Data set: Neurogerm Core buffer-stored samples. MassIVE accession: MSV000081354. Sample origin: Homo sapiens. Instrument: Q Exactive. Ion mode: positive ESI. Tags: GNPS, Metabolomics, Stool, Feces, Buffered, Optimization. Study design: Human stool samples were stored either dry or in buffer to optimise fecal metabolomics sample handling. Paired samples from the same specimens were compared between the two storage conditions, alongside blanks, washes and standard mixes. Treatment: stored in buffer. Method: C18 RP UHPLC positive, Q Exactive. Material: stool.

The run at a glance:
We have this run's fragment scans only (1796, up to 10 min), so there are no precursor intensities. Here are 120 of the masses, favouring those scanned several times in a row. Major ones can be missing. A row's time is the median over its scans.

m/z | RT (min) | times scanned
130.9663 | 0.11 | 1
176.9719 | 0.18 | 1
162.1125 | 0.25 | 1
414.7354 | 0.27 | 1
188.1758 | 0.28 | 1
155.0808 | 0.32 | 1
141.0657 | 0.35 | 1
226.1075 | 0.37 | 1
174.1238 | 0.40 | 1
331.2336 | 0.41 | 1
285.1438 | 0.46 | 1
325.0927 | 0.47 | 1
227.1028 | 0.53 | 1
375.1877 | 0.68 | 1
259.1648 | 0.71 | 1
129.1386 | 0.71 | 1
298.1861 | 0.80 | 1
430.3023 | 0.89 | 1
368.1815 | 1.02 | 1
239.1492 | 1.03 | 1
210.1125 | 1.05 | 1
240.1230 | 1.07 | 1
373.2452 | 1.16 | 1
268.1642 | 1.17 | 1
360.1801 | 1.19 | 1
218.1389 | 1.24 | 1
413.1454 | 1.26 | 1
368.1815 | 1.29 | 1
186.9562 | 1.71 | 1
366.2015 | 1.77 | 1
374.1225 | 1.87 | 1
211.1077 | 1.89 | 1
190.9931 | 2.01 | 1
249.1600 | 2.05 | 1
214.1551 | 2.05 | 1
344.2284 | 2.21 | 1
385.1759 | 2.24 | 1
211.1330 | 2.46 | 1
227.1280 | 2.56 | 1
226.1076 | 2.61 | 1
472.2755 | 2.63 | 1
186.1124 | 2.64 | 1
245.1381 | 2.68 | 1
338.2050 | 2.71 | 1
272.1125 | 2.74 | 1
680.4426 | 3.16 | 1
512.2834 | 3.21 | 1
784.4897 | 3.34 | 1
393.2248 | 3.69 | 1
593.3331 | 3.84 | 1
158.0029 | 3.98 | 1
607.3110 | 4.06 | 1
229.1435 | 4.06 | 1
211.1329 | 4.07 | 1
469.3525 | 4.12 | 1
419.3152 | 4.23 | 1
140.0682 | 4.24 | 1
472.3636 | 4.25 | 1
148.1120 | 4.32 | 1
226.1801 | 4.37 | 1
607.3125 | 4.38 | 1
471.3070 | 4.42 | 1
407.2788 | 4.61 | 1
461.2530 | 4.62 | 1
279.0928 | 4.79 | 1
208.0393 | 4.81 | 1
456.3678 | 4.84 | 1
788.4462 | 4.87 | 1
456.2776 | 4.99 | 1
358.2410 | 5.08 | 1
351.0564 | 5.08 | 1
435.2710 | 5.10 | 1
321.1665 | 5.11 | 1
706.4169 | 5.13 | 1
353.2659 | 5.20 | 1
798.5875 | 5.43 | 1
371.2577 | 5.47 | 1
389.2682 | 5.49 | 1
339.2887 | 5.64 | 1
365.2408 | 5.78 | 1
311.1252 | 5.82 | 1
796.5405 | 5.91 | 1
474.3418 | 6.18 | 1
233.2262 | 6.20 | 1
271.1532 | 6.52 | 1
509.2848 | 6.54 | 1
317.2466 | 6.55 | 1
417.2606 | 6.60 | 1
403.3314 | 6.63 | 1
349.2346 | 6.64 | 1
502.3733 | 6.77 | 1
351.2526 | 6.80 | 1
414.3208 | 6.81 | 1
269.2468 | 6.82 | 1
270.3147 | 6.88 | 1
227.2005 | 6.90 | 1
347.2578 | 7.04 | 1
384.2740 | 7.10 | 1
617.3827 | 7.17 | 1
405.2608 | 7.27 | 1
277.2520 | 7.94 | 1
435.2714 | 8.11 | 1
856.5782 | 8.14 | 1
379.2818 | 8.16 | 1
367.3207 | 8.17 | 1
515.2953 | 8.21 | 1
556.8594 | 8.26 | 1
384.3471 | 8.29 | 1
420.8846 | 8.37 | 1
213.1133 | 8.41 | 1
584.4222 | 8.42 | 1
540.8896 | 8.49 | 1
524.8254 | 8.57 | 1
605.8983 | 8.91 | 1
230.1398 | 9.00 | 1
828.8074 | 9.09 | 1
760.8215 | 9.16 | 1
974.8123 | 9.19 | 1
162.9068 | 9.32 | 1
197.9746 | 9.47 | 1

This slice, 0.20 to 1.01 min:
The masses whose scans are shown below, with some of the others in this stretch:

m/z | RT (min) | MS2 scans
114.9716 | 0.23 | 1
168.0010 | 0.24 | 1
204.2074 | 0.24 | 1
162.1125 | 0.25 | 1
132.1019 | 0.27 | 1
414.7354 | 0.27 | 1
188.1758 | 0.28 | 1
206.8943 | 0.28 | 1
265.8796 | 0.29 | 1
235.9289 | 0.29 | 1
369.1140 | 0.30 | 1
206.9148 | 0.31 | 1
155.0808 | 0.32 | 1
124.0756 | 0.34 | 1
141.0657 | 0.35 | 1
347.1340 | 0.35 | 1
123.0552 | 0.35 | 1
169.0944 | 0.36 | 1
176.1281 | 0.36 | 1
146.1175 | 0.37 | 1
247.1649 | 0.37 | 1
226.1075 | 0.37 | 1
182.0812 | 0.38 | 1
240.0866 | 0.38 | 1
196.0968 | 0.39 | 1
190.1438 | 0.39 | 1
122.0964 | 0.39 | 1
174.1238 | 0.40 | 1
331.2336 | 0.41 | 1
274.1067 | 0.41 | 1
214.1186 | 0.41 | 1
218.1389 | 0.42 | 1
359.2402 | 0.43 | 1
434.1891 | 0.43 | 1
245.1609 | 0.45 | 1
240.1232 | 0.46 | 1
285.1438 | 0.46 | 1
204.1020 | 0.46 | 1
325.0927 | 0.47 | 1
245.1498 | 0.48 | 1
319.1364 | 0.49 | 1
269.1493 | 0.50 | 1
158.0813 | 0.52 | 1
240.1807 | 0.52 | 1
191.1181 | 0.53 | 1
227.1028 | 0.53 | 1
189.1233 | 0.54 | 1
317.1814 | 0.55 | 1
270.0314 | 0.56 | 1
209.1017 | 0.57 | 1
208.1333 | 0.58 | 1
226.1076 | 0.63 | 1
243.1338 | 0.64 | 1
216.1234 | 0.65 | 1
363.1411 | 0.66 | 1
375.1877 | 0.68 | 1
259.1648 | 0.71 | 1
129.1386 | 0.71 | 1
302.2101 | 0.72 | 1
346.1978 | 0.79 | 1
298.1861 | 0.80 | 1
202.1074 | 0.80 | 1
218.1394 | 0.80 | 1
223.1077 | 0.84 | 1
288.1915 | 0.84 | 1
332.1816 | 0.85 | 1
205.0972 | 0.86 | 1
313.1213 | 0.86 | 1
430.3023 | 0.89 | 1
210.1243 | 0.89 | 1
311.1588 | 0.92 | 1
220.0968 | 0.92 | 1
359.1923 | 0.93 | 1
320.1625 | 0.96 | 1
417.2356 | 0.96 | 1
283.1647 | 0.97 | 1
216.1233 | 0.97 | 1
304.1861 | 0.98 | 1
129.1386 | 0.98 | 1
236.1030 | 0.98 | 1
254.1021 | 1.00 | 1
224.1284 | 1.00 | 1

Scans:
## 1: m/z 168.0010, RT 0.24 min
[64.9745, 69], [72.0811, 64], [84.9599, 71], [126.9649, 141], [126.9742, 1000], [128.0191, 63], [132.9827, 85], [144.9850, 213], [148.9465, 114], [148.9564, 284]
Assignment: Reads as inorganic or metal-containing ion.

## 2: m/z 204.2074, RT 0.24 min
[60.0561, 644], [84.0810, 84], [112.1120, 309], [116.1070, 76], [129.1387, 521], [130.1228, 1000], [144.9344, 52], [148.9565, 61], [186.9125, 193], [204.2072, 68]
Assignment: [M+H]+ of C10H25N3O; best candidate, uncertain: 4-[3-(3-aminopropylamino)propylamino]butan-1-ol, NCCCNCCCNCCCCO.
Annotated peaks:
84.0810 C5H10N+
112.1120 C7H14N+
116.1070 C6H14NO+
129.1387 C7H17N2+
130.1228 C7H16NO+
204.2072 C10H26N3O+ precursor
Structure candidates for C10H25N3O [M+H]+, most likely first:
4-[3-(3-aminopropylamino)propylamino]butan-1-ol, NCCCNCCCNCCCCO (54%)
not listed (46%)

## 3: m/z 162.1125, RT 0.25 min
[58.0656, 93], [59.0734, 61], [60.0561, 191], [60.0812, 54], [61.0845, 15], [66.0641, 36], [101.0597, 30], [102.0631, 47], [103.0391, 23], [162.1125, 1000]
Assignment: The ion is C7H16NO3+.
Annotated peaks:
58.0656 C3H8N+
60.0812 C3H10N+
101.0597 C5H9O2+
103.0391 C4H7O3+
162.1125 C7H16NO3+ precursor

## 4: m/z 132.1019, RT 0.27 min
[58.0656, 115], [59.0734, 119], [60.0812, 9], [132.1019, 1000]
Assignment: Likely formula C6H13NO2 ([M+H]+, ion C6H14NO2+).
Annotated peaks:
58.0656 C3H8N+
60.0812 C3H10N+
132.1019 C6H14NO2+ precursor

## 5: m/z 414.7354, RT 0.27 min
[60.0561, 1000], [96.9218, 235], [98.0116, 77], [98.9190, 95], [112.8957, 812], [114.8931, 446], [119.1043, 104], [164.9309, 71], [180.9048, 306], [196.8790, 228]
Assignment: Reads as inorganic or metal-containing ion.

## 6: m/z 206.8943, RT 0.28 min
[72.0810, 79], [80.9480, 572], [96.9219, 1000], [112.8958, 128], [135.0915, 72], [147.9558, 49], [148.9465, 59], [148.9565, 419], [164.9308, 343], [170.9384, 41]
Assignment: Reads as inorganic or metal-containing ion.

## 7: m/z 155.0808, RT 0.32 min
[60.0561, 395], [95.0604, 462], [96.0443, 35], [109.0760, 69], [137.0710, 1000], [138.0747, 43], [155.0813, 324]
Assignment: Likely formula C7H10N2O2 ([M+H]+, ion C7H11N2O2+).
Annotated peaks:
95.0604 C5H7N2+
109.0760 C6H9N2+
137.0710 C7H9N2O+
155.0813 C7H11N2O2+ precursor

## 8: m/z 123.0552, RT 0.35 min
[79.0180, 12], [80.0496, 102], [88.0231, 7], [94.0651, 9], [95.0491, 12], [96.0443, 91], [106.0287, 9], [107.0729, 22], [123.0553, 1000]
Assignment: The ion is C6H7N2O+. Likely class: Pyridines and derivatives.
Annotated peaks:
79.0180 C5H3O+
80.0496 C5H6N+
96.0443 C5H6NO+
106.0287 C6H4NO+
123.0553 C6H7N2O+ precursor

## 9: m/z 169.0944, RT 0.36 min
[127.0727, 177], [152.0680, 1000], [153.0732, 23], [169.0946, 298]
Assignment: Likely formula C4H8N8 ([M+H]+, ion C4H9N8+).
Structure candidates for C4H8N8 [M+H]+, most likely first:
2-(4,6-diamino-1,3,5-triazin-2-yl)guanidine, NC(N)=Nc1nc(N)nc(N)n1 (49%)
not listed (51%)

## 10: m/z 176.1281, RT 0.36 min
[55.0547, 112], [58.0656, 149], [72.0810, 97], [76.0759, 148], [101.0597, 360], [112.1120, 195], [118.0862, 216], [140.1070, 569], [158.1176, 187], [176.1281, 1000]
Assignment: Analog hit: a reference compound | CC(CO)NCCCC(=O)O | [M+H]+ | delta +14.0157 | +CH2. So [M+H]+ of C8H17NO3. Treat the relationship as a lead only.
Annotated peaks:
58.0656 C3H8N+
72.0810 C4H10N+
76.0759 C3H10NO+
101.0597 C5H9O2+
112.1120 C7H14N+
118.0862 C5H12NO2+
140.1070 C8H14NO+
158.1176 C8H16NO2+
176.1281 C8H18NO3+ precursor

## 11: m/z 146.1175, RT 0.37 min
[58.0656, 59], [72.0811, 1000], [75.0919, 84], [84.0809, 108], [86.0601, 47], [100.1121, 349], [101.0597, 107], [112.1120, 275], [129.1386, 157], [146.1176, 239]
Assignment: The ion is C7H16NO2+.
Annotated peaks:
58.0656 C3H8N+
72.0811 C4H10N+
84.0809 C5H10N+
86.0601 C4H8NO+
100.1121 C6H14N+
101.0597 C5H9O2+
146.1176 C7H16NO2+ precursor

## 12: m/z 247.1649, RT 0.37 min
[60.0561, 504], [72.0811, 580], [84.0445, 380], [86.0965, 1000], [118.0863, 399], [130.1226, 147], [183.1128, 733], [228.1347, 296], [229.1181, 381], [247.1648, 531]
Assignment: Likely formula C11H22N2O4 ([M+H]+, ion C11H23N2O4+).
Annotated peaks:
72.0811 C4H10N+
84.0445 C4H6NO+
86.0965 C5H12N+
118.0863 C5H12NO2+
130.1226 C7H16NO+
183.1128 C9H15N2O2+
247.1648 C11H23N2O4+ precursor

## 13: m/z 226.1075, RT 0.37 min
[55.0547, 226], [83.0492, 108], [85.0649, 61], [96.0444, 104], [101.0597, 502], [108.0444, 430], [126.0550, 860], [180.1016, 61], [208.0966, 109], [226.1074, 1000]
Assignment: Likely formula C11H15NO4 ([M+H]+, ion C11H16NO4+).
Annotated peaks:
55.0547 C4H7+
83.0492 C5H7O+
85.0649 C5H9O+
96.0444 C5H6NO+
101.0597 C5H9O2+
108.0444 C6H6NO+
126.0550 C6H8NO2+
180.1016 C10H14NO2+
208.0966 C11H14NO3+
226.1074 C11H16NO4+ precursor

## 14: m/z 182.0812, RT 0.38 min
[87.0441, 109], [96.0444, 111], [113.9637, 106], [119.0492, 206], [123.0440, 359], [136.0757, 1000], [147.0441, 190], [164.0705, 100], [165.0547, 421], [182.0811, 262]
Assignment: [M+H]+ of C9H11NO3. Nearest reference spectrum Tyrosine, NC(Cc1ccc(O)cc1)C(=O)O; the fit is partial, so an isomer is as likely.
Annotated peaks:
119.0492 C8H7O+
123.0440 C7H7O2+
136.0757 C8H10NO+
147.0441 C9H7O2+
165.0547 C9H9O3+
182.0811 C9H12NO3+ precursor

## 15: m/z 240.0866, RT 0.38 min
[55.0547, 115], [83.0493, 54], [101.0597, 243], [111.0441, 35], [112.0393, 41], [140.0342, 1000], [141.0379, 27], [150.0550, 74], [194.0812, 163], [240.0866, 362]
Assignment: Likely formula C11H13NO5 ([M+H]+, ion C11H14NO5+).
Annotated peaks:
55.0547 C4H7+
83.0493 C5H7O+
101.0597 C5H9O2+
112.0393 C5H6NO2+
140.0342 C6H6NO3+
150.0550 C8H8NO2+
194.0812 C10H12NO3+
240.0866 C11H14NO5+ precursor

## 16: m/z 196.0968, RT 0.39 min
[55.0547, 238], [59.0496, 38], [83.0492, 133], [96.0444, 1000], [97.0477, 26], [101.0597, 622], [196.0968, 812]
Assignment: The ion is C10H14NO3+.
Annotated peaks:
55.0547 C4H7+
83.0492 C5H7O+
96.0444 C5H6NO+
101.0597 C5H9O2+
196.0968 C10H14NO3+ precursor
Structure candidates for C10H13NO3 [M+H]+, most likely first:
5-(4-oxo-1-pyridinyl)pentanoic acid, O=C(O)CCCCn1ccc(=O)cc1 (14%)
O=C([O-])CCCC[n+]1cccc(O)c1 (in silico) (3%)
not listed (83%)

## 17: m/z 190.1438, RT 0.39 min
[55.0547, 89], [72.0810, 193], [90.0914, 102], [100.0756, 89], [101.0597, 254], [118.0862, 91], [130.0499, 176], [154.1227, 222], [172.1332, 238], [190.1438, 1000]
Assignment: Likely formula C9H19NO3 ([M+H]+, ion C9H20NO3+).
Annotated peaks:
55.0547 C4H7+
72.0810 C4H10N+
90.0914 C4H12NO+
100.0756 C5H10NO+
101.0597 C5H9O2+
118.0862 C5H12NO2+
154.1227 C9H16NO+
172.1332 C9H18NO2+
190.1438 C9H20NO3+ precursor
Structure candidates for C9H19NO3 [M+H]+, most likely first:
CC(O)C(C)NCCCCC(=O)O (in silico) (8%)
5-(4-hydroxybutylamino)pentanoic acid, O=C(O)CCCCNCCCCO (7%)
not listed (85%)

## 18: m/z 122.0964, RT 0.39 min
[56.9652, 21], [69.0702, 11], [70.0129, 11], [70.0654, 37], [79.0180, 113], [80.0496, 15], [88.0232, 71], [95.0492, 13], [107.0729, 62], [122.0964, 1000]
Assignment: Likely formula C8H11N ([M+H]+, ion C8H12N+).

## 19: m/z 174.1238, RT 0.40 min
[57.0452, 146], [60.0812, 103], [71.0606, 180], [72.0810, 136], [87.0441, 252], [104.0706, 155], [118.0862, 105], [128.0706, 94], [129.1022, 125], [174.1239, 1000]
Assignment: Likely formula C7H15N3O2 ([M+H]+, ion C7H16N3O2+).
Annotated peaks:
57.0452 C2H5N2+
60.0812 C3H10N+
71.0606 C3H7N2+
72.0810 C4H10N+
87.0441 C4H7O2+
104.0706 C4H10NO2+
118.0862 C5H12NO2+
128.0706 C6H10NO2+
129.1022 C6H13N2O+
174.1239 C7H16N3O2+ precursor
Structure candidates for C7H15N3O2 [M+H]+, most likely first:
CN=C(NC)NCCCC(=O)O (in silico) (22%)
not listed (78%)

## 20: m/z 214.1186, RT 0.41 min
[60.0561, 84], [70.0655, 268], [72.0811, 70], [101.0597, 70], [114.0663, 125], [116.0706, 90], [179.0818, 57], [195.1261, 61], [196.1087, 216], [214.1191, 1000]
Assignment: The ion is C9H16N3O3+.
Annotated peaks:
70.0655 C4H8N+
72.0811 C4H10N+
101.0597 C5H9O2+
114.0663 C4H8N3O+
116.0706 C5H10NO2+
179.0818 C9H11N2O2+
196.1087 C9H14N3O2+
214.1191 C9H16N3O3+ precursor

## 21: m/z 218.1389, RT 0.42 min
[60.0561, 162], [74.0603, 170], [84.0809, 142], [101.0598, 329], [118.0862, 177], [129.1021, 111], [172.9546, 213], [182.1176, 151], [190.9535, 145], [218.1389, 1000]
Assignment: The ion is C10H20NO4+.
Annotated peaks:
74.0603 C3H8NO+
84.0809 C5H10N+
101.0598 C5H9O2+
118.0862 C5H12NO2+
182.1176 C10H16NO2+
218.1389 C10H20NO4+ precursor

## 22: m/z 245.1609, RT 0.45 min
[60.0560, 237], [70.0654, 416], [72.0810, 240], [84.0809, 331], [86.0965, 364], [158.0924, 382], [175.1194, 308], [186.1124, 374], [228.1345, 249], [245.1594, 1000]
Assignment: Likely formula C10H20N4O3 ([M+H]+, ion C10H21N4O3+). Likely class: Carboxylic acids and derivatives.
Annotated peaks:
70.0654 C4H8N+
72.0810 C4H10N+
84.0809 C5H10N+
86.0965 C5H12N+
158.0924 C6H12N3O2+
175.1194 C6H15N4O2+
186.1124 C9H16NO3+
228.1345 C10H18N3O3+
245.1594 C10H21N4O3+ precursor
Structure candidates for C10H20N4O3 [M+H]+, most likely first:
C4:0 N-Acyl Arginine, CCCC(=O)NC(CCCNC(=N)N)C(=O)O (in silico) (7%)
CC(C)C(=O)NC(CCCNC(=N)N)C(=O)O (in silico) (4%)
not listed (89%)

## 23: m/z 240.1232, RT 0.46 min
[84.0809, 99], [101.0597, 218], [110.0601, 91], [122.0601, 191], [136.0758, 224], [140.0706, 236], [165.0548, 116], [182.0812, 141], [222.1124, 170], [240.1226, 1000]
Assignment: Best ion formula, uncertain: C12H18NO4+.
Annotated peaks:
84.0809 C5H10N+
101.0597 C5H9O2+
110.0601 C6H8NO+
122.0601 C7H8NO+
136.0758 C8H10NO+
140.0706 C7H10NO2+
165.0548 C9H9O3+
182.0812 C9H12NO3+
222.1124 C12H16NO3+
240.1226 C12H18NO4+ precursor

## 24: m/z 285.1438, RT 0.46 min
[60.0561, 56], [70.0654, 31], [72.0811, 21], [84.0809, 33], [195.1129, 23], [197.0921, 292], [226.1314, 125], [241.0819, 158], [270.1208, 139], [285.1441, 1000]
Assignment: Palythene, CC=CNC1=C(OC)C(=NCC(=O)O)CC(O)(CO)C1; C13H20N2O5, [M+H]+. No standard was run. Likely class: Carboxylic acids and derivatives.
Annotated peaks:
70.0654 C4H8N+
72.0811 C4H10N+
84.0809 C5H10N+
195.1129 C10H15N2O2+
197.0921 C9H13N2O3+
226.1314 C11H18N2O3+•
241.0819 C10H13N2O5+
270.1208 C12H18N2O5+•
285.1441 C13H21N2O5+ precursor
Structure candidates for C13H20N2O5 [M+H]+, most likely first:
Palythene, CC=CNC1=C(OC)C(=NCC(=O)O)CC(O)(CO)C1 (94%)
not listed (6%)

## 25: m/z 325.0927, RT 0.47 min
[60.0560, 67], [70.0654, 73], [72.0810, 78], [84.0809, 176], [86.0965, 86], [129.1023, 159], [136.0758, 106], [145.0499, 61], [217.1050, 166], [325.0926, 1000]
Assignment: Small ions: 136.0758 C8H10NO+, 86.0965 C5H12N+, 84.0809 C5H10N+, 72.0810 C4H10N+, 70.0654 C4H8N+.

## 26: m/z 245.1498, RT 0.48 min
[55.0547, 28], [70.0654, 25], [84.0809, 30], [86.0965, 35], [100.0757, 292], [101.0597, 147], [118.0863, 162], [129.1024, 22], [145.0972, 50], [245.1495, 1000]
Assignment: The ion is C11H21N2O4+.
Annotated peaks:
55.0547 C4H7+
70.0654 C4H8N+
84.0809 C5H10N+
86.0965 C5H12N+
100.0757 C5H10NO+
101.0597 C5H9O2+
118.0863 C5H12NO2+
129.1024 C6H13N2O+
145.0972 C6H13N2O2+
245.1495 C11H21N2O4+ precursor

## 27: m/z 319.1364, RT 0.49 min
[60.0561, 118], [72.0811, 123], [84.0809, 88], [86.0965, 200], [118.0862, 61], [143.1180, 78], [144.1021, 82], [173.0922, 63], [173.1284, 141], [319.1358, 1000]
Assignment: Small ions: 144.1021 C7H14NO2+, 143.1180 C7H15N2O+, 118.0862 C5H12NO2+, 86.0965 C5H12N+, 84.0809 C5H10N+, 72.0811 C4H10N+.

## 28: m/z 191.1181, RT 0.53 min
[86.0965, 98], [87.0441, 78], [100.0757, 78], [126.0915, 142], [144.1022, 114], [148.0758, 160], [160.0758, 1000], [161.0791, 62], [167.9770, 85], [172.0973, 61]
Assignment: Likely formula C11H14N2O ([M+H]+, ion C11H15N2O+). Likely class: Indoles and derivatives.
Annotated peaks:
86.0965 C5H12N+
100.0757 C5H10NO+
126.0915 C7H12NO+
148.0758 C9H10NO+
160.0758 C10H10NO+
Structure candidates for C11H14N2O [M+H]+, most likely first:
N-Methylserotonin, CNCCc1c[nH]c2ccc(O)cc12 (46%)
Norpsilocin, CNCCc1c[nH]c2cccc(O)c12 (19%)
not listed (35%)

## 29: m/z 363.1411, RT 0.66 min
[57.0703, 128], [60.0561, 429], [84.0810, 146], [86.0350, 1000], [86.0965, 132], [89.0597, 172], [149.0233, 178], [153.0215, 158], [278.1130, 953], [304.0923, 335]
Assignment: Small ions: 89.0597 C4H9O2+, 86.0965 C5H12N+, 84.0810 C5H10N+, 57.0703 C4H9+.

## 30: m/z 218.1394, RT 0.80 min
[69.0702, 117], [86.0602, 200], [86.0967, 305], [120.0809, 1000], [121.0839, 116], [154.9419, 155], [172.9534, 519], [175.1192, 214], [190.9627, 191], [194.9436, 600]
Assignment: Best ion formula, uncertain: C10H20NO4+.
Annotated peaks:
69.0702 C5H9+
86.0602 C4H8NO+
86.0967 C5H12N+
120.0809 C8H10N+

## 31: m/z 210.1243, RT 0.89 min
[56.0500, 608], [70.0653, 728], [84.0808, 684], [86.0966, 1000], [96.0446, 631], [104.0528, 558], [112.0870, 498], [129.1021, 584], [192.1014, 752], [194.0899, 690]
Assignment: Small ions: 96.0446 C5H6NO+, 86.0966 C5H12N+, 84.0808 C5H10N+, 70.0653 C4H8N+, 56.0500 C3H6N+.

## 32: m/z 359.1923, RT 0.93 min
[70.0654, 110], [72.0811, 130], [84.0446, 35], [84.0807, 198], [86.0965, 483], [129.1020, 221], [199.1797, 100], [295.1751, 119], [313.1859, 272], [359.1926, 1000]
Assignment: Best ion formula, uncertain: C15H27N4O6+.
Annotated peaks:
70.0654 C4H8N+
72.0811 C4H10N+
84.0446 C4H6NO+
84.0807 C5H10N+
86.0965 C5H12N+
129.1020 C6H13N2O+
199.1797 C11H23N2O+
295.1751 C14H23N4O3+
313.1859 C14H25N4O4+
359.1926 C15H27N4O6+ precursor

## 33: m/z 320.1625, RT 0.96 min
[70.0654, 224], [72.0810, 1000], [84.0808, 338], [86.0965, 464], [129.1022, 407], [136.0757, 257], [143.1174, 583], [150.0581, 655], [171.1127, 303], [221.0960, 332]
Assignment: Likely formula C13H25N3O4S ([M+H]+, ion C13H26N3O4S+).
Annotated peaks:
70.0654 C4H8N+
72.0810 C4H10N+
84.0808 C5H10N+
86.0965 C5H12N+
129.1022 C6H13N2O+
136.0757 C8H10NO+
143.1174 C7H15N2O+
150.0581 C5H12NO2S+
171.1127 C8H15N2O2+
221.0960 C8H17N2O3S+
Structure candidates for C13H25N3O4S [M+H]+, most likely first:
Val-Ala-Met, CSCCC(NC(=O)C(C)NC(=O)C(N)C(C)C)C(=O)O (28%)
not listed (72%)

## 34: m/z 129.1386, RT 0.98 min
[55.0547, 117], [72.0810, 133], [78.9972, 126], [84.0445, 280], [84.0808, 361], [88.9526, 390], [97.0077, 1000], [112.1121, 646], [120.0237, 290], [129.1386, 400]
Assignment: Likely formula C7H16N2 ([M+H]+, ion C7H17N2+). Some main peaks are unassigned, so the spectrum may be mixed.

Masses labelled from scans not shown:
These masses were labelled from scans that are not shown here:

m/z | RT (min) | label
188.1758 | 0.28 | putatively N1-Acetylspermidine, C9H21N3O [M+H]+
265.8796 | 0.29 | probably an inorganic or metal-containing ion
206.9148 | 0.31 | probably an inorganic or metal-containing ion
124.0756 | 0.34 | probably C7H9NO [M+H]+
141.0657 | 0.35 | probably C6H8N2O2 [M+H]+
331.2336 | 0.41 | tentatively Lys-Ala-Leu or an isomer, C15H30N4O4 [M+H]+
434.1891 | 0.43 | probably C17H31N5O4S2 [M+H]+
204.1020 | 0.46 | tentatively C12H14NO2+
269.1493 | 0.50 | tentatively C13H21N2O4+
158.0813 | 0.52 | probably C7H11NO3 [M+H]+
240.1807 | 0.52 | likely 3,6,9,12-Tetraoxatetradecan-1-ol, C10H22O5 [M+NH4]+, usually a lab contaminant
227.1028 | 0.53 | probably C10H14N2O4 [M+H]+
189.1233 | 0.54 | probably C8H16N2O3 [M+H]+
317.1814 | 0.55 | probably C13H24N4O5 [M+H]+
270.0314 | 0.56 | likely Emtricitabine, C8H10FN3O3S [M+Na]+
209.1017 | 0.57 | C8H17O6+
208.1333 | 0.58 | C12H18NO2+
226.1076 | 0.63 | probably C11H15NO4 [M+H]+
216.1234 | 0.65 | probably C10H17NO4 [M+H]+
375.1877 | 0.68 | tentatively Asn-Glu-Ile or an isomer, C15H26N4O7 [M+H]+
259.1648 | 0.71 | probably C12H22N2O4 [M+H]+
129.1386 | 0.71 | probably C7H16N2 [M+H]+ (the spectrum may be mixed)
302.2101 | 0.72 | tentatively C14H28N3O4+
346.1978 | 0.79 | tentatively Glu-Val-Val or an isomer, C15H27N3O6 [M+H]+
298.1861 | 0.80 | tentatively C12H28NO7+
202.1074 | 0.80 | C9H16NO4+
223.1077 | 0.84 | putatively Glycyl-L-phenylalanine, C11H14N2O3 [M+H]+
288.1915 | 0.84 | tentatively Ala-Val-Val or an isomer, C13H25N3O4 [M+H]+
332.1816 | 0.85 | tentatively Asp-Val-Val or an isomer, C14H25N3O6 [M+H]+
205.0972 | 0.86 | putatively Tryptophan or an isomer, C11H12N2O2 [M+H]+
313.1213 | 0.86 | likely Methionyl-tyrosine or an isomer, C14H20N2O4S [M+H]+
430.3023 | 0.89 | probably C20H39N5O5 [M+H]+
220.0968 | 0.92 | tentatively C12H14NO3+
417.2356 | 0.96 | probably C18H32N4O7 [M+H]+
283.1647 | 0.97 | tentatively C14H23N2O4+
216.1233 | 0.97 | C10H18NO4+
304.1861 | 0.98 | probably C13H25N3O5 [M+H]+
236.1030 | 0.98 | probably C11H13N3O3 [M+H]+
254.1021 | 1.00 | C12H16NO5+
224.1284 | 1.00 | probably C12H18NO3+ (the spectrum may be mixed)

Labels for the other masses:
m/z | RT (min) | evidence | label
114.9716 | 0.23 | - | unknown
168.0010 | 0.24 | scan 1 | probably an inorganic or metal-containing ion
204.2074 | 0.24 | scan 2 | tentatively 4-[3-(3-aminopropylamino)propylamino]butan-1-ol, C10H25N3O [M+H]+
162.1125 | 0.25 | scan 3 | C7H16NO3+
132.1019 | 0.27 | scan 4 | probably C6H13NO2 [M+H]+
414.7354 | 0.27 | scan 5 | probably an inorganic or metal-containing ion
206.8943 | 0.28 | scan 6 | probably an inorganic or metal-containing ion
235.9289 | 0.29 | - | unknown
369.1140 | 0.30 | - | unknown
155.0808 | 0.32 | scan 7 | probably C7H10N2O2 [M+H]+
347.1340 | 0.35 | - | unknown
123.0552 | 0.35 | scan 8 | C6H7N2O+
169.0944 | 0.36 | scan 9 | probably C4H8N8 [M+H]+
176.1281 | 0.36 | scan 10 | probably C8H17NO3 [M+H]+
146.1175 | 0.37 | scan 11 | C7H16NO2+
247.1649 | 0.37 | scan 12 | probably C11H22N2O4 [M+H]+
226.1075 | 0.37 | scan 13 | probably C11H15NO4 [M+H]+
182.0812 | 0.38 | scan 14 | tentatively Tyrosine or an isomer, C9H11NO3 [M+H]+
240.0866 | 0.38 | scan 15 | probably C11H13NO5 [M+H]+
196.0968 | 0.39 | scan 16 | C10H14NO3+
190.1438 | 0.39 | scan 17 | probably C9H19NO3 [M+H]+
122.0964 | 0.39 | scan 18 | probably C8H11N [M+H]+
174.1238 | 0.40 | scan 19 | probably C7H15N3O2 [M+H]+
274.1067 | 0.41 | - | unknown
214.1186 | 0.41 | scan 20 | C9H16N3O3+
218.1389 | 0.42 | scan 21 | C10H20NO4+
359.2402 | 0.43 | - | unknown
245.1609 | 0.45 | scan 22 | probably C10H20N4O3 [M+H]+
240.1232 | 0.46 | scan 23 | tentatively C12H18NO4+
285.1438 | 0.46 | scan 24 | Palythene, C13H20N2O5 [M+H]+
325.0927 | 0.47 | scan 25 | unknown
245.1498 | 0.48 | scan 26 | C11H21N2O4+
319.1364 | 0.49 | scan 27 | unknown
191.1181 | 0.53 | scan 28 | probably C11H14N2O [M+H]+
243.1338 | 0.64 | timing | probably [M+NH4]+ of the molecule that gives 226.1076 (C11H15NO4)
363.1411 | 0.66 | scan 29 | unknown
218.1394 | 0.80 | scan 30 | tentatively C10H20NO4+
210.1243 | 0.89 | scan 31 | unknown
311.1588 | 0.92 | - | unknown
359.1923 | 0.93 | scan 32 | tentatively C15H27N4O6+
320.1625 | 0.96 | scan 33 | probably C13H25N3O4S [M+H]+
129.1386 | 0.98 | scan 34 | probably C7H16N2 [M+H]+ (the spectrum may be mixed)

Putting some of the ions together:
- At 0.63 min, 2 masses probably come from one molecule, C11H15NO4: 226.1076 [M+H]+ and 243.1338 [M+NH4]+.